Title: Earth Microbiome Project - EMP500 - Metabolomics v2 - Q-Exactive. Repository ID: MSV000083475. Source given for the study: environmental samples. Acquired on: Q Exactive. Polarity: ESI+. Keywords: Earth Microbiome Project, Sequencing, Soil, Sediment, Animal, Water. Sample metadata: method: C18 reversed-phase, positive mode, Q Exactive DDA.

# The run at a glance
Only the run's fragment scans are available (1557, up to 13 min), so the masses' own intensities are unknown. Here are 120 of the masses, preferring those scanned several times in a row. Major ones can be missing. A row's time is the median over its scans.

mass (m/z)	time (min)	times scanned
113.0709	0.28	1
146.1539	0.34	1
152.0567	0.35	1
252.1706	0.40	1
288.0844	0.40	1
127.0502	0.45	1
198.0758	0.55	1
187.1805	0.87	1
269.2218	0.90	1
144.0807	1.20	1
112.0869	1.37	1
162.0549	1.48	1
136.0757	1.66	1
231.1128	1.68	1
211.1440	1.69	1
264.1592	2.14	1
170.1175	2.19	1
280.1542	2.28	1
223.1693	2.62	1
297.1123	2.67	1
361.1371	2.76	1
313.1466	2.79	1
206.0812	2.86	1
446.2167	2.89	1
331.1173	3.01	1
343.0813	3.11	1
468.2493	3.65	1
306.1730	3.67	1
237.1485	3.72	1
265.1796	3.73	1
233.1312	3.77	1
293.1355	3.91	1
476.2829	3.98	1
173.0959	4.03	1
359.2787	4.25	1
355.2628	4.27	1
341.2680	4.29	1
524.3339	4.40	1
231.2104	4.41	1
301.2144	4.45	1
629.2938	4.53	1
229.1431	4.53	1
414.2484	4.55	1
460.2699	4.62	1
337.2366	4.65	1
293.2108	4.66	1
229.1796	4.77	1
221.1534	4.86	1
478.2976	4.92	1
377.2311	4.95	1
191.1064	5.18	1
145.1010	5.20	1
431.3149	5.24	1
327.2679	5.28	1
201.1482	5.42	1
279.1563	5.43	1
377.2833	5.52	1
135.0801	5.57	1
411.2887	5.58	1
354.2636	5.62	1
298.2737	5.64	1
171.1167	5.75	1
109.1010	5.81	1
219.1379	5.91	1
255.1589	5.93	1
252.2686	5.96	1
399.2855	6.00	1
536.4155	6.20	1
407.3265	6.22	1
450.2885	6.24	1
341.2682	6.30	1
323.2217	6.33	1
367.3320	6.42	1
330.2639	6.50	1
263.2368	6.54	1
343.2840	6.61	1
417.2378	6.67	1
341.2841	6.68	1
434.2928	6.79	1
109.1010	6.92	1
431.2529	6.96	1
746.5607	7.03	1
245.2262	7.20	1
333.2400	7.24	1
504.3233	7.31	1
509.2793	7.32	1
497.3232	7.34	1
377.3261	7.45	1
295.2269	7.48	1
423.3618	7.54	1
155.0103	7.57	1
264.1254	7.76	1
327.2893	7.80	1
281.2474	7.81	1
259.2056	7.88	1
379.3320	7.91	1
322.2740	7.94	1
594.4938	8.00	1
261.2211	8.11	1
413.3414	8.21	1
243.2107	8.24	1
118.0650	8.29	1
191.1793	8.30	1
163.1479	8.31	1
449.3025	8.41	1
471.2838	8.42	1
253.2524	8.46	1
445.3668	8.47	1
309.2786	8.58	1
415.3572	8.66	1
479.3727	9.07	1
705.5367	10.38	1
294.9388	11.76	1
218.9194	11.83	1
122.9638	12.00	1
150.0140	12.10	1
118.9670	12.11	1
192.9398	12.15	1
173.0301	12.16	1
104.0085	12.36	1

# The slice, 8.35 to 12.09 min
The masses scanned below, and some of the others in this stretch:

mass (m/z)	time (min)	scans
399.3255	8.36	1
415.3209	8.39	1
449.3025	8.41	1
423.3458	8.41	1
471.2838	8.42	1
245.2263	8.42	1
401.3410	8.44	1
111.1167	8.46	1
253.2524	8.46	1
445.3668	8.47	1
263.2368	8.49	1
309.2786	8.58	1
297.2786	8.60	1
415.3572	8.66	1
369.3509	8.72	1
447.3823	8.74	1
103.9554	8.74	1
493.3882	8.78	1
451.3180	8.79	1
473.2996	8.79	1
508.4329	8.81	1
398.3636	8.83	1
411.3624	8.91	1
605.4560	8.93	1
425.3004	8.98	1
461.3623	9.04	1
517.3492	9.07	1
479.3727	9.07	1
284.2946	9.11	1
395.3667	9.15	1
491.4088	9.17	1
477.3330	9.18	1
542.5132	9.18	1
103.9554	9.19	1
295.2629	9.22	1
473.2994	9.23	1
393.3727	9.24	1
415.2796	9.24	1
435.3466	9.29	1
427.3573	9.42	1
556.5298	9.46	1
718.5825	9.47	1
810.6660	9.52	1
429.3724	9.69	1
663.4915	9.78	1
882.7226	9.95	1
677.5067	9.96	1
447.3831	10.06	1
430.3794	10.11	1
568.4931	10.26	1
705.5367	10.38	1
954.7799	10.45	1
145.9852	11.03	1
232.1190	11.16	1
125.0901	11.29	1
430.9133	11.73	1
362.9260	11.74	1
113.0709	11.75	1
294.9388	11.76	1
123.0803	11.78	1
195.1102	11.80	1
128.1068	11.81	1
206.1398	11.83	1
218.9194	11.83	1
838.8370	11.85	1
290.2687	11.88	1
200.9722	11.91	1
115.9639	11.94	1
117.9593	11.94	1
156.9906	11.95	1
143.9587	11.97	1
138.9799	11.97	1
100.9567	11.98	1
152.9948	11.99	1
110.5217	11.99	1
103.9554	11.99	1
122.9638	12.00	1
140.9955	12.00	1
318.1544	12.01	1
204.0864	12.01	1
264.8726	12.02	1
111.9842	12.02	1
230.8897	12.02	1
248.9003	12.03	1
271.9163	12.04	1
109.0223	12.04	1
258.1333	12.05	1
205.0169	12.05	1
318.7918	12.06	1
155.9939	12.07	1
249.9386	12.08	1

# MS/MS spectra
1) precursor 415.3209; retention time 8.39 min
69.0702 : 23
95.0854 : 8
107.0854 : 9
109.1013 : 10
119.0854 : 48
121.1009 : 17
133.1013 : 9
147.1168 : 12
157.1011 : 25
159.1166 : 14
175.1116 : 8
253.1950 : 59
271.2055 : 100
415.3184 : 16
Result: Formula C27H42O3, ion [M+H]+. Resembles diosgenin (C1CC2(C)C(CC3OC4(CCC(C)CO4)C(C)C32)C2CC=C3CC(O)CCC3(C)C12) but not peak for peak; possibly an isomer.
Peak formulas, by exact mass: 69.0702 = C5H9+; 107.0854 = C8H11+; 109.1013 = C8H13+; 119.0854 = C9H11+; 133.1013 = C10H13+; 147.1168 = C11H15+; 157.1011 = C12H13+; 159.1166 = C12H15+; 175.1116 = C12H15O+; 253.1950 = C19H25+ loss of C8H18O3; 271.2055 = C19H27O+ loss of C8H16O2; 415.3184 = C27H43O3+ precursor

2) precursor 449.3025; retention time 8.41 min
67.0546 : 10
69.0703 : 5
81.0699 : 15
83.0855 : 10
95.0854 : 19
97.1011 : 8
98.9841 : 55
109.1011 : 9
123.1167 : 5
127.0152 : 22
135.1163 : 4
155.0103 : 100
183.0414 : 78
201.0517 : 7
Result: Tentatively the lipid LPA O-20:2 (C23H45O6P, [M+H]+).
Peak formulas, by exact mass: 67.0546 = C5H7+; 69.0703 = C5H9+; 81.0699 = C6H9+; 83.0855 = C6H11+; 95.0854 = C7H11+; 97.1011 = C7H13+; 98.9841 = H4O4P+; 109.1011 = C8H13+; 123.1167 = C9H15+; 127.0152 = C2H8O4P+; 155.0103 = C3H8O5P+; 183.0414 = C5H12O5P+; 201.0517 = C5H14O6P+

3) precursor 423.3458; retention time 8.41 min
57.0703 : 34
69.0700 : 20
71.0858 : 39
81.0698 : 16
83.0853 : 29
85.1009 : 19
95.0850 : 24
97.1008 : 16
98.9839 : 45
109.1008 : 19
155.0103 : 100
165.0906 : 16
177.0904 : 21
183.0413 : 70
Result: Likely formula C26H46O4 ([M+H]+, ion C26H47O4+). A better scan would help confirm this.
Peak formulas, by exact mass: 57.0703 = C4H9+; 69.0700 = C5H9+; 71.0858 = C5H11+; 81.0698 = C6H9+; 83.0853 = C6H11+; 85.1009 = C6H13+; 95.0850 = C7H11+; 97.1008 = C7H13+; 109.1008 = C8H13+; 165.0906 = C10H13O2+; 177.0904 = C11H13O2+

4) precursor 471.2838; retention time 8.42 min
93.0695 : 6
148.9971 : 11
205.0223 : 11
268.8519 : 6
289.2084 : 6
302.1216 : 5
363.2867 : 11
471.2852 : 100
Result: Elutes with scan 2, and together they fit one molecule, C23H45O6P, as [M+H]+ there and [M+Na]+ here. That would make the ion C23H45NaO6P+.

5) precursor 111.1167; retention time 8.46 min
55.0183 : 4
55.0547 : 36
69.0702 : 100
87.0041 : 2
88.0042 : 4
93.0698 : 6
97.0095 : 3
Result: Composition C8H15+; not identified further.
Peak formulas, by exact mass: 55.0547 = C4H7+ loss of C4H8; 69.0702 = C5H9+ loss of C3H6

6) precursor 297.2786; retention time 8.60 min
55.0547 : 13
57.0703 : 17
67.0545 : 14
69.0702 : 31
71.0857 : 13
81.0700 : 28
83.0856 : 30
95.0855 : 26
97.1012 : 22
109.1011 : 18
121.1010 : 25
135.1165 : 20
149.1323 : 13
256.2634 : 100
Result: Composition C19H37O2+; not identified further.
Peak formulas, by exact mass: 55.0547 = C4H7+; 57.0703 = C4H9+; 67.0545 = C5H7+; 69.0702 = C5H9+; 71.0857 = C5H11+; 81.0700 = C6H9+; 83.0856 = C6H11+; 95.0855 = C7H11+; 97.1012 = C7H13+; 109.1011 = C8H13+ loss of C11H24O2; 135.1165 = C10H15+; 149.1323 = C11H17+

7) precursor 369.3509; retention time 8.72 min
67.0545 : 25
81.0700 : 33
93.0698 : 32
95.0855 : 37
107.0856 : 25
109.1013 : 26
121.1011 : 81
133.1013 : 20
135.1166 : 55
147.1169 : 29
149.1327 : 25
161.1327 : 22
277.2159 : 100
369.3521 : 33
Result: Composition C27H45+; not identified further. A better scan would help confirm this.
Candidates, with the chance of each: Cholestan-3-One, CC(C)CCCC(C)C1CCC2C3CCC4CC(=O)CCC4(C)C3CCC12C as [M+H-H2O]+ (16%); 5-beta-cholestan-3-beta,6-beta-diol, CC(C)CCCC(C)C1CCC2C3CC(O)C4CC(O)CCC4(C)C3CCC12C as [M+H-2H2O]+ (6%); 5beta-cholestane-3alpha,7alpha-diol, CC(C)CCCC(C)C1CCC2C3C(O)CC4CC(O)CCC4(C)C3CCC12C as [M+H-2H2O]+ (6%); 5alpha-Hydroxycholesterol, CC(C)CCCC(C)C1CCC2C3CCC4(O)CC(O)CCC4(C)C3CCC12C as [M+H-2H2O]+ (5%); CC(C)CCCC(C)C1CCC2C3CCC4CC(O)CC(O)C4(C)C3CCC12C as [M+H-2H2O]+ (5%); not listed (62%)
Peak formulas, by exact mass: 67.0545 = C5H7+; 81.0700 = C6H9+; 93.0698 = C7H9+; 95.0855 = C7H11+; 107.0856 = C8H11+; 109.1013 = C8H13+; 133.1013 = C10H13+; 135.1166 = C10H15+; 147.1169 = C11H15+; 149.1327 = C11H17+; 161.1327 = C12H17+; 369.3521 = C27H45+ precursor

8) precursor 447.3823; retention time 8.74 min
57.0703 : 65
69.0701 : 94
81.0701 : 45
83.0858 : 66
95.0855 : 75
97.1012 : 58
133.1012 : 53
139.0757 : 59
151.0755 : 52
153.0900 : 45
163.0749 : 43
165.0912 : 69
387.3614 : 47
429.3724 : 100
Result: Composition C29H51O3+; not identified further. Likely class: Prenol lipids.
Peak formulas, by exact mass: 57.0703 = C4H9+; 69.0701 = C5H9+; 81.0701 = C6H9+; 83.0858 = C6H11+; 95.0855 = C7H11+; 97.1012 = C7H13+; 133.1012 = C10H13+; 139.0757 = C8H11O2+; 151.0755 = C9H11O2+; 153.0900 = C9H13O2+; 163.0749 = C10H11O2+; 165.0912 = C10H13O2+; 387.3614 = C27H47O+ loss of C2H4O2; 429.3724 = C29H49O2+ loss of H2O

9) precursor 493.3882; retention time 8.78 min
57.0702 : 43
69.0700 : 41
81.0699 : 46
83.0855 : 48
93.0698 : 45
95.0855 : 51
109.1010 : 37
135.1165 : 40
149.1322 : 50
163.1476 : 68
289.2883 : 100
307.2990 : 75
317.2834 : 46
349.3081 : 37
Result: Tentative composition C30H53O5+.
Peak formulas, by exact mass: 57.0702 = C4H9+; 69.0700 = C5H9+; 81.0699 = C6H9+; 83.0855 = C6H11+; 93.0698 = C7H9+; 95.0855 = C7H11+; 109.1010 = C8H13+; 135.1165 = C10H15+; 149.1322 = C11H17+; 163.1476 = C12H19+; 289.2883 = C21H37+; 307.2990 = C21H39O+ loss of C9H14O4; 317.2834 = C22H37O+ loss of C8H16O4

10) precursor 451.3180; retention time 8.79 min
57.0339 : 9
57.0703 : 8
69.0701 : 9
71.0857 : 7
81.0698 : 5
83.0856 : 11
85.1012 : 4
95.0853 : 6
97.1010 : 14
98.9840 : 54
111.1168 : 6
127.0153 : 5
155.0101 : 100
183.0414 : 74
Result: Probably LPA O-20:1, C23H47O6P, as [M+H]+.
Peak formulas, by exact mass: 57.0339 = C3H5O+; 57.0703 = C4H9+; 69.0701 = C5H9+; 71.0857 = C5H11+; 81.0698 = C6H9+; 83.0856 = C6H11+; 85.1012 = C6H13+; 95.0853 = C7H11+; 97.1010 = C7H13+; 98.9840 = H4O4P+; 111.1168 = C8H15+; 127.0153 = C2H8O4P+; 155.0101 = C3H8O5P+; 183.0414 = C5H12O5P+

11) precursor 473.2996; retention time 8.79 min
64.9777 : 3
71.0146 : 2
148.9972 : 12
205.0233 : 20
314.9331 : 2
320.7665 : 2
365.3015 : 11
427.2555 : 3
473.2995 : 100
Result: Comes out with scan 10, and the two masses fit one molecule, C23H47O6P, as [M+H]+ there and [M+Na]+ here. So this ion is probably C23H47NaO6P+.
Peak formulas, by exact mass: 148.9972 = C2H7NaO4P+; 205.0233 = C5H11NaO5P+; 365.3015 = C21H42NaO3+ loss of C2H5O3P; 473.2995 = C23H47NaO6P+ precursor

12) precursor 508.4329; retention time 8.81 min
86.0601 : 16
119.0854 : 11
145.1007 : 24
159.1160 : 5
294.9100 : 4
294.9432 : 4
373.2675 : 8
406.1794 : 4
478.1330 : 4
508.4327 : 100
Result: Small ions: 145.1007 C11H13+, 119.0854 C9H11+, 86.0601 C4H8NO+.

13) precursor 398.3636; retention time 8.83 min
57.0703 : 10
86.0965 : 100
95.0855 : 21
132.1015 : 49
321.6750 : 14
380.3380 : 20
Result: Composition C24H48NO3+; not identified further. Likely class: Carboxylic acids and derivatives.
Candidates for C24H47NO3 [M+H]+, with the chance of each: 4-methyl-2-(octadecanoylamino)pentanoic acid, CCCCCCCCCCCCCCCCCC(=O)NC(CC(C)C)C(=O)O (6%); 3-methyl-2-(octadecanoylamino)pentanoic acid, CCCCCCCCCCCCCCCCCC(=O)NC(C(=O)O)C(C)CC (4%); 2-(octadecanoylamino)hexanoic acid, CCCCCCCCCCCCCCCCCC(=O)NC(CCCC)C(=O)O (4%); not listed (86%)
Peak formulas, by exact mass: 57.0703 = C4H9+; 86.0965 = C5H12N+; 95.0855 = C7H11+; 132.1015 = C6H14NO2+

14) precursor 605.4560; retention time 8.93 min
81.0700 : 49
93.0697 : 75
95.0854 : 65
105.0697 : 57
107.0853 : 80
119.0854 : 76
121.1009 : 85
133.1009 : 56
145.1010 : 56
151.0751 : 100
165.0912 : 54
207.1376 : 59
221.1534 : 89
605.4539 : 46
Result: Tentative composition C40H61O4+. Likely class: Prenol lipids.
Peak formulas, by exact mass: 81.0700 = C6H9+; 93.0697 = C7H9+; 95.0854 = C7H11+; 105.0697 = C8H9+; 107.0853 = C8H11+; 119.0854 = C9H11+; 133.1009 = C10H13+; 145.1010 = C11H13+; 151.0751 = C9H11O2+; 165.0912 = C10H13O2+; 207.1376 = C13H19O2+; 221.1534 = C14H21O2+; 605.4539 = C40H61O4+ precursor

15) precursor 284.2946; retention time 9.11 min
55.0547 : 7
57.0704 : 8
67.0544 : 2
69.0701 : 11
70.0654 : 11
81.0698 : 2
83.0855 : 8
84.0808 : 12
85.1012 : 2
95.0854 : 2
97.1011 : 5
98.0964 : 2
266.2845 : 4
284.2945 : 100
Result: Likely formula C18H37NO ([M+H]+, ion C18H38NO+).
Candidates for C18H37NO [M+H]+, with the chance of each: N-octadecylidenehydroxylamine, CCCCCCCCCCCCCCCCCC=NO (18%); not listed (82%)
Peak formulas, by exact mass: 55.0547 = C4H7+; 57.0704 = C4H9+; 67.0544 = C5H7+; 69.0701 = C5H9+; 70.0654 = C4H8N+; 81.0698 = C6H9+; 83.0855 = C6H11+; 84.0808 = C5H10N+; 85.1012 = C6H13+ loss of C12H25NO; 95.0854 = C7H11+; 97.1011 = C7H13+ loss of C11H25NO; 98.0964 = C6H12N+ loss of C12H26O; 266.2845 = C18H36N+ loss of H2O; 284.2945 = C18H38NO+ precursor

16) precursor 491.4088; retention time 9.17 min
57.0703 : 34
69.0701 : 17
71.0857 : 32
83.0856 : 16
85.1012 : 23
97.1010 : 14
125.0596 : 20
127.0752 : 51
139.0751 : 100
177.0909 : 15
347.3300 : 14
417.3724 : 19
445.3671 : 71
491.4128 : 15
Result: Composition C31H55O4+; not identified further.
Peak formulas, by exact mass: 57.0703 = C4H9+; 69.0701 = C5H9+; 71.0857 = C5H11+; 83.0856 = C6H11+; 85.1012 = C6H13+; 97.1010 = C7H13+; 125.0596 = C7H9O2+; 127.0752 = C7H11O2+; 139.0751 = C8H11O2+; 177.0909 = C11H13O2+; 347.3300 = C24H43O+ loss of C7H12O3; 417.3724 = C28H49O2+ loss of C3H6O2; 445.3671 = C29H49O3+ loss of C2H6O; 491.4128 = C31H55O4+ precursor

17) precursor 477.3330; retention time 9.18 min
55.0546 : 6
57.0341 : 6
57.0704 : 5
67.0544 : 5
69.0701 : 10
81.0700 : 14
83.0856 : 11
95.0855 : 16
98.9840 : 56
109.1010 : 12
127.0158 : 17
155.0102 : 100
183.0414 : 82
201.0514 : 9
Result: Small ions: 109.1010 C8H13+, 95.0855 C7H11+, 83.0856 C6H11+, 81.0700 C6H9+, 69.0701 C5H9+, 67.0544 C5H7+, 57.0704 C4H9+, 55.0546 C4H7+. Tentative formulas, best first: C25H50O6P+, score 0.32.

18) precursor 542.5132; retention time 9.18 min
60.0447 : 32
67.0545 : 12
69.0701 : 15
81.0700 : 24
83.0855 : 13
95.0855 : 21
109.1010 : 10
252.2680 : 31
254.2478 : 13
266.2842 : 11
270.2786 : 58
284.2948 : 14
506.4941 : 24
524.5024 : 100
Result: Likely formula C33H67NO4 ([M+H]+, ion C33H68NO4+).
Peak formulas, by exact mass: 60.0447 = C2H6NO+; 67.0545 = C5H7+; 69.0701 = C5H9+; 81.0700 = C6H9+; 83.0855 = C6H11+; 95.0855 = C7H11+; 109.1010 = C8H13+; 252.2680 = C17H34N+; 254.2478 = C16H32NO+; 266.2842 = C18H36N+; 270.2786 = C17H36NO+; 284.2948 = C18H38NO+; 506.4941 = C33H64NO2+ loss of 2 H2O; 524.5024 = C33H66NO3+ loss of H2O

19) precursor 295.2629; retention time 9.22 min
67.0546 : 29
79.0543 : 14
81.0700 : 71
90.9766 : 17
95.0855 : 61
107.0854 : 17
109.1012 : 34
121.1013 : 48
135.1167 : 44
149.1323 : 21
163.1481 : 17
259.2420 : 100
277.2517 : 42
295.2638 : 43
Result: Composition C19H35O2+; not identified further.
Peak formulas, by exact mass: 67.0546 = C5H7+; 79.0543 = C6H7+; 81.0700 = C6H9+; 95.0855 = C7H11+; 107.0854 = C8H11+ loss of C11H24O2; 109.1012 = C8H13+ loss of C11H22O2; 135.1167 = C10H15+ loss of C9H20O2; 149.1323 = C11H17+ loss of C8H18O2; 163.1481 = C12H19+ loss of C7H16O2; 259.2420 = C19H31+ loss of 2 H2O; 277.2517 = C19H33O+ loss of H2O; 295.2638 = C19H35O2+ precursor

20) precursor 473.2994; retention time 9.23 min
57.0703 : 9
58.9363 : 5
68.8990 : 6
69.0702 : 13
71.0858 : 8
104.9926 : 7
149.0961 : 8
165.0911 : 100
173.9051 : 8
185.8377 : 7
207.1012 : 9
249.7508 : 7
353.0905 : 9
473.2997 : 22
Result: Tentatively the lipid LPA O-20:1 (C23H47O6P, [M+Na]+). Another ion of the same compound would help confirm this.
Peak formulas, by exact mass: 57.0703 = C4H9+; 69.0702 = C5H9+; 71.0858 = C5H11+; 149.0961 = C10H13O+; 165.0911 = C10H13O2+; 207.1012 = C12H15O3+; 473.2997 = C23H47NaO6P+ precursor

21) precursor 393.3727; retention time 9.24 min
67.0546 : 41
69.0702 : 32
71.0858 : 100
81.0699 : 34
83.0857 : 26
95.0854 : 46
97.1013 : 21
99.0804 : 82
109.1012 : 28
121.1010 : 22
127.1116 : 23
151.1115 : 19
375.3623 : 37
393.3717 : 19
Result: Composition C26H49O2+; not identified further.
Peak formulas, by exact mass: 67.0546 = C5H7+; 69.0702 = C5H9+; 71.0858 = C5H11+; 81.0699 = C6H9+; 83.0857 = C6H11+; 95.0854 = C7H11+; 97.1013 = C7H13+; 99.0804 = C6H11O+; 109.1012 = C8H13+; 127.1116 = C8H15O+; 151.1115 = C10H15O+; 375.3623 = C26H47O+ loss of H2O; 393.3717 = C26H49O2+ precursor

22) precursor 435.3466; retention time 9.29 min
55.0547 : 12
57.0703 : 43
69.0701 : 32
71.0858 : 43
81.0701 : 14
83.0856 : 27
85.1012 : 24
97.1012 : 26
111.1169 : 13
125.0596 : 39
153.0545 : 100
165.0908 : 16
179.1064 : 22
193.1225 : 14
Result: Composition C27H47O4+; not identified further.
Peak formulas, by exact mass: 55.0547 = C4H7+; 57.0703 = C4H9+; 69.0701 = C5H9+; 71.0858 = C5H11+; 81.0701 = C6H9+; 83.0856 = C6H11+; 85.1012 = C6H13+; 97.1012 = C7H13+; 111.1169 = C8H15+; 125.0596 = C7H9O2+; 153.0545 = C8H9O3+; 165.0908 = C10H13O2+; 179.1064 = C11H15O2+; 193.1225 = C12H17O2+

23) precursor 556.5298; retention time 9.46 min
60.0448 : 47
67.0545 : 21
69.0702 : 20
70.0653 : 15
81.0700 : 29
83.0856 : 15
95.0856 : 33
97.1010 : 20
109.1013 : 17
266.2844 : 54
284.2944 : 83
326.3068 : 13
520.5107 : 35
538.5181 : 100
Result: Composition C34H70NO4+; not identified further. Likely class: Sphingolipids.
Peak formulas, by exact mass: 60.0448 = C2H6NO+; 67.0545 = C5H7+; 69.0702 = C5H9+; 70.0653 = C4H8N+; 81.0700 = C6H9+; 83.0856 = C6H11+; 95.0856 = C7H11+; 97.1010 = C7H13+; 109.1013 = C8H13+; 266.2844 = C18H36N+; 284.2944 = C18H38NO+; 538.5181 = C34H68NO3+ loss of H2O

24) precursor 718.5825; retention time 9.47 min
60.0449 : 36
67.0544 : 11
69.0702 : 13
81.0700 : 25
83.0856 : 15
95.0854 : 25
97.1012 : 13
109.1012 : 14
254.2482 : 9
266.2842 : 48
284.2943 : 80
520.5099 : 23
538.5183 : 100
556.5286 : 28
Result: Tentatively the lipid HexCer 34:0;O3 (C40H79NO9, [M+H]+).
Peak formulas, by exact mass: 60.0449 = C2H6NO+; 67.0544 = C5H7+; 69.0702 = C5H9+; 81.0700 = C6H9+; 83.0856 = C6H11+; 95.0854 = C7H11+; 97.1012 = C7H13+; 109.1012 = C8H13+; 254.2482 = C16H32NO+; 266.2842 = C18H36N+; 284.2943 = C18H38NO+; 520.5099 = C34H66NO2+ loss of C6H14O7; 538.5183 = C34H68NO3+ loss of C6H12O6; 556.5286 = C34H70NO4+ loss of C6H10O5

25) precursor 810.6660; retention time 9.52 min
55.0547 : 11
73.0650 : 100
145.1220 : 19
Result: Small ions: 145.1220 C8H17O2+, 73.0650 C4H9O+, 55.0547 C4H7+.

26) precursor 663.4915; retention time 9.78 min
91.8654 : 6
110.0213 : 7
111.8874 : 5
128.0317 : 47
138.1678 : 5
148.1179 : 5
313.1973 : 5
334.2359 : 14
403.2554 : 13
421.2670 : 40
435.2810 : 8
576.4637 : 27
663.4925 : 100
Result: Tentatively CCCCCCCCCCCC(=O)OC(CCCCCCCCCC)CCCCCCCC(=O)NCC(=O)NC(CO)C(=O)O or a related isomer (C36H68N2O7, [M+Na]+). Another ion of the same compound would help confirm this.
Peak formulas, by exact mass: 110.0213 = C3H5NNaO2+; 128.0317 = C3H7NNaO3+; 334.2359 = C18H33NNaO3+; 403.2554 = C21H36N2NaO4+; 421.2670 = C21H38N2NaO5+; 576.4637 = C35H62NO5+; 663.4925 = C36H68N2NaO7+ precursor

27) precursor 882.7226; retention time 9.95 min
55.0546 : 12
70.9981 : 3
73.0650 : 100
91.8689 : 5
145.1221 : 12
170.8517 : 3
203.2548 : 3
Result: Small ions: 145.1221 C8H17O2+, 73.0650 C4H9O+, 55.0546 C4H7+.

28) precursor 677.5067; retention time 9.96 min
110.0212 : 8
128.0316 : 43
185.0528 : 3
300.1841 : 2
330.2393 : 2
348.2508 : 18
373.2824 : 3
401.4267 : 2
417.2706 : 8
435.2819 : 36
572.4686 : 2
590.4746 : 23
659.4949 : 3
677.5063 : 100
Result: Likely formula C37H70N2O7 ([M+Na]+, ion C37H70N2NaO7+).
Candidates for C37H70N2O7 [M+Na]+, with the chance of each: CC(C)CCCCCCCCCCCC(=O)OC(CCCCCCCCCCCC(C)C)CC(=O)NCC(=O)NC(CO)C(=O)O (44%); NAGlySer 15:0/17:0, CCCCCCCCCCCCCCC(=O)OC(CCCCCCCC)CCCCCCCC(=O)NCC(=O)NC(CO)C(=O)O (16%); CCCC(C)CCCCCCCCCC(CC(=O)NCC(=O)NC(CO)C(=O)O)OC(=O)CCCCCCCCCCCC(C)C (5%); not listed (35%)
Peak formulas, by exact mass: 110.0212 = C3H5NNaO2+; 128.0316 = C3H7NNaO3+; 185.0528 = C5H10N2NaO4+; 330.2393 = C19H33NNaO2+; 348.2508 = C19H35NNaO3+; 373.2824 = C21H38N2NaO2+; 435.2819 = C22H40N2NaO5+; 572.4686 = C36H62NO4+; 590.4746 = C34H65NNaO5+ loss of C3H5NO2; 659.4949 = C37H68N2NaO6+ loss of H2O; 677.5063 = C37H70N2NaO7+ precursor

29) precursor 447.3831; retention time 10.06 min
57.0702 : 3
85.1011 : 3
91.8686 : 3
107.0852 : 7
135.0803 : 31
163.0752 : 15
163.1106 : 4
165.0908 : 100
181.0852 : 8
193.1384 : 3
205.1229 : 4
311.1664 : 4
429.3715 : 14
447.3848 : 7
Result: Composition C29H51O3+; not identified further.
Peak formulas, by exact mass: 107.0852 = C8H11+; 135.0803 = C9H11O+; 163.0752 = C10H11O2+; 165.0908 = C10H13O2+; 181.0852 = C10H13O3+; 205.1229 = C13H17O2+; 429.3715 = C29H49O2+ loss of H2O; 447.3848 = C29H51O3+ precursor

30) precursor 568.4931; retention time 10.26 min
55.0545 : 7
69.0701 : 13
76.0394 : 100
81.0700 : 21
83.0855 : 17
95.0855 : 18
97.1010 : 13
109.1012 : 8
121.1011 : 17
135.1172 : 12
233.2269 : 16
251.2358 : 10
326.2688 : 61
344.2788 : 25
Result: Composition C34H66NO5+; not identified further.
Peak formulas, by exact mass: 55.0545 = C4H7+; 69.0701 = C5H9+; 76.0394 = C2H6NO2+; 81.0700 = C6H9+; 83.0855 = C6H11+; 95.0855 = C7H11+; 97.1010 = C7H13+; 109.1012 = C8H13+; 135.1172 = C10H15+; 233.2269 = C17H29+; 251.2358 = C17H31O+; 326.2688 = C19H36NO3+; 344.2788 = C19H38NO4+

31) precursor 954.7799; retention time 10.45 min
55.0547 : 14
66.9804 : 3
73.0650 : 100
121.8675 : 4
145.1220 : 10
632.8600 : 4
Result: Small ions: 145.1220 C8H17O2+, 73.0650 C4H9O+, 55.0547 C4H7+.

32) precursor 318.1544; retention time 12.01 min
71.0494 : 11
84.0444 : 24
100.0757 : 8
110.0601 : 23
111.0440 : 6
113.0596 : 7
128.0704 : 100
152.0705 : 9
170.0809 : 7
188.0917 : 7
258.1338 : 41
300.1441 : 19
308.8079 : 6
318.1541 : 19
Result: Composition C14H24NO7+; not identified further.
Peak formulas, by exact mass: 71.0494 = C4H7O+; 84.0444 = C4H6NO+; 100.0757 = C5H10NO+; 110.0601 = C6H8NO+; 111.0440 = C6H7O2+; 113.0596 = C6H9O2+; 128.0704 = C6H10NO2+ loss of C8H14O5; 152.0705 = C8H10NO2+ loss of C6H14O5; 170.0809 = C8H12NO3+ loss of C6H12O4; 188.0917 = C8H14NO4+ loss of C6H10O3; 258.1338 = C12H20NO5+ loss of C2H4O2; 300.1441 = C14H22NO6+ loss of H2O; 318.1541 = C14H24NO7+ precursor

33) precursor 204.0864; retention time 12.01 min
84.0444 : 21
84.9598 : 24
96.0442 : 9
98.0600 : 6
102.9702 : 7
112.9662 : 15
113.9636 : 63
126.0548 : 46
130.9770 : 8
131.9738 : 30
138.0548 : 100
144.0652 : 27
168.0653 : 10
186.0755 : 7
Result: Tentatively N-acetylglucosamine, CC(=O)NC1C(O)OC(CO)C(O)C1O (C8H15NO6, [M+H-H2O]+). Likely class: Organooxygen compounds.
Candidates for C8H15NO6 [M+H-H2O]+, with the chance of each: N-acetylglucosamine, CC(=O)NC1C(O)OC(CO)C(O)C1O (65%); N-Acetyl-D-Mannosamine, CC(=O)NC(C=O)C(O)C(O)C(O)CO (5%); not listed (30%)
Peak formulas, by exact mass: 84.0444 = C4H6NO+ loss of C4H8O4; 96.0442 = C5H6NO+ loss of C3H8O4; 98.0600 = C5H8NO+ loss of C3H6O4; 126.0548 = C6H8NO2+ loss of C2H6O3; 138.0548 = C7H8NO2+; 144.0652 = C6H10NO3+ loss of C2H4O2; 168.0653 = C8H10NO3+ loss of 2 H2O; 186.0755 = C8H12NO4+ loss of H2O

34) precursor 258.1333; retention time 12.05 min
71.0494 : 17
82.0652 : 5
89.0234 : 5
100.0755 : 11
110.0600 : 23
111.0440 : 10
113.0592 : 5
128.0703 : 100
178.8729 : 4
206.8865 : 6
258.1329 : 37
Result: Tentative composition C12H20NO5+.
Peak formulas, by exact mass: 71.0494 = C4H7O+ loss of C8H13NO4; 82.0652 = C5H8N+ loss of C7H12O5; 89.0234 = C3H5O3+ loss of C9H15NO2; 100.0755 = C5H10NO+ loss of C7H10O4; 110.0600 = C6H8NO+ loss of C6H12O4; 111.0440 = C6H7O2+ loss of C6H13NO3; 113.0592 = C6H9O2+ loss of C6H11NO3; 128.0703 = C6H10NO2+ loss of C6H10O3; 258.1329 = C12H20NO5+ precursor

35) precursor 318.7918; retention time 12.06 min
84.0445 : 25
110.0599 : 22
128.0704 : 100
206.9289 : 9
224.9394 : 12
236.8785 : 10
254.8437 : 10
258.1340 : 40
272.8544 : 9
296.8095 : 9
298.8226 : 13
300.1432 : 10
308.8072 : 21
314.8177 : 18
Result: Small ions: 110.0599 C6H8NO+, 84.0445 C4H6NO+.

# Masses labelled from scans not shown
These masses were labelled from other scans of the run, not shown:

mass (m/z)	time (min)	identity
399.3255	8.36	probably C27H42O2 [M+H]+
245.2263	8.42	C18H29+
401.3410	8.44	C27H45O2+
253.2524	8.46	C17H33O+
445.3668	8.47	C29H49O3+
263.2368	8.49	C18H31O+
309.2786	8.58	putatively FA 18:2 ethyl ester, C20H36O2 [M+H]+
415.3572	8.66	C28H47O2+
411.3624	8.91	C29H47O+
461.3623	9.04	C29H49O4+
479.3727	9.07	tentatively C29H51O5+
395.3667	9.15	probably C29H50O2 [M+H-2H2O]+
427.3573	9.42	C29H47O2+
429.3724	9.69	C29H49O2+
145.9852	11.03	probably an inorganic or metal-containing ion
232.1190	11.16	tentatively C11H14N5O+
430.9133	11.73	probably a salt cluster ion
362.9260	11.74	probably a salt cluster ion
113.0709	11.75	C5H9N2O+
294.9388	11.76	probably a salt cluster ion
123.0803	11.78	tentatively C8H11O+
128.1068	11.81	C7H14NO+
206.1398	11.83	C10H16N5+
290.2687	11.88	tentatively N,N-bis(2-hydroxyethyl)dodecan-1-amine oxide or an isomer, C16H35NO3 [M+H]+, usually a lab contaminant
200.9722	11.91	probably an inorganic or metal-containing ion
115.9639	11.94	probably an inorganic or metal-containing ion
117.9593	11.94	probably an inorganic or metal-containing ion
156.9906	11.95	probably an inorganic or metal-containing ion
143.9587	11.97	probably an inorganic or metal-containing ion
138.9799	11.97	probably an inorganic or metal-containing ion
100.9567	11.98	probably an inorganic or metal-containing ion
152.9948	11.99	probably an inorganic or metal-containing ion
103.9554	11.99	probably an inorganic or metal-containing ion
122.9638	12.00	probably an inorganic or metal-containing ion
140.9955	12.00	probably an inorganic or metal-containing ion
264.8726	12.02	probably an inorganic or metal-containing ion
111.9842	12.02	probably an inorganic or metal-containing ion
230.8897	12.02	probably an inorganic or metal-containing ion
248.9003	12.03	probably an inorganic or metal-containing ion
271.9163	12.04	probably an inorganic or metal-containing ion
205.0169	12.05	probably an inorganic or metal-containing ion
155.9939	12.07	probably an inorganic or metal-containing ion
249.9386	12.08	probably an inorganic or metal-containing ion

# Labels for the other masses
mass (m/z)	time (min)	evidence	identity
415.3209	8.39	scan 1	tentatively diosgenin or an isomer, C27H42O3 [M+H]+
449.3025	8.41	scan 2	tentatively LPA O-20:2, C23H45O6P [M+H]+
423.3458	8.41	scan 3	probably C26H46O4 [M+H]+
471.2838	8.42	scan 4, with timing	probably [M+Na]+ of the molecule that gives 449.3025 (tentatively LPA O-20:2)
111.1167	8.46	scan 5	C8H15+
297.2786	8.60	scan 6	C19H37O2+
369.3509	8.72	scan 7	probably C27H45+
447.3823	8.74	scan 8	C29H51O3+
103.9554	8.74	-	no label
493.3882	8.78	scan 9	tentatively C30H53O5+
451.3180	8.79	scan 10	likely LPA O-20:1, C23H47O6P [M+H]+
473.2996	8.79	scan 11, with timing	probably [M+Na]+ of the molecule that gives 451.3180 (likely LPA O-20:1)
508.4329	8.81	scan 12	no label
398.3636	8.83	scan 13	C24H48NO3+
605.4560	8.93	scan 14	tentatively C40H61O4+
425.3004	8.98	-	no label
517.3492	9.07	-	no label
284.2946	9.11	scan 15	probably C18H37NO [M+H]+
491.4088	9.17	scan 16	C31H55O4+
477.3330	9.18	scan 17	no label
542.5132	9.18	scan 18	probably C33H67NO4 [M+H]+
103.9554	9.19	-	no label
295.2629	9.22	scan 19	C19H35O2+
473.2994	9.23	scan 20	tentatively LPA O-20:1, C23H47O6P [M+Na]+
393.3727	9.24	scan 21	C26H49O2+
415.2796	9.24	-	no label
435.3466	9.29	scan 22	C27H47O4+
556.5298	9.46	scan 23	C34H70NO4+
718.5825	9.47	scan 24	tentatively HexCer 34:0;O3, C40H79NO9 [M+H]+
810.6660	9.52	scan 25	no label
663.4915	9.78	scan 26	tentatively CCCCCCCCCCCC(=O)OC(CCCCCCCCCC)CCCCCCCC(=O)NCC(=O)NC(CO)C(=O)O or an isomer, C36H68N2O7 [M+Na]+
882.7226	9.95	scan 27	no label
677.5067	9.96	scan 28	probably C37H70N2O7 [M+Na]+
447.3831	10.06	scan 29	C29H51O3+
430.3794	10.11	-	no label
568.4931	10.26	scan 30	C34H66NO5+
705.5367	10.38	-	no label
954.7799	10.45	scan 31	no label
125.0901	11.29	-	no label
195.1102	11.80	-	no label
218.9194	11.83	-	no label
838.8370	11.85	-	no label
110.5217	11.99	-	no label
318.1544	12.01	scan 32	C14H24NO7+
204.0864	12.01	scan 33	tentatively N-acetylglucosamine, C8H15NO6 [M+H-H2O]+
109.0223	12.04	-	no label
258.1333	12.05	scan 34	tentatively C12H20NO5+
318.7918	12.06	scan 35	no label

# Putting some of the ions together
- At 8.41 min, 2 masses probably come from one molecule, tentatively LPA O-20:2 (C23H45O6P): 449.3025 [M+H]+ and 471.2838 [M+Na]+.
- At 8.79 min, 2 masses probably come from one molecule, likely LPA O-20:1 (C23H47O6P): 451.3180 [M+H]+ and 473.2996 [M+Na]+.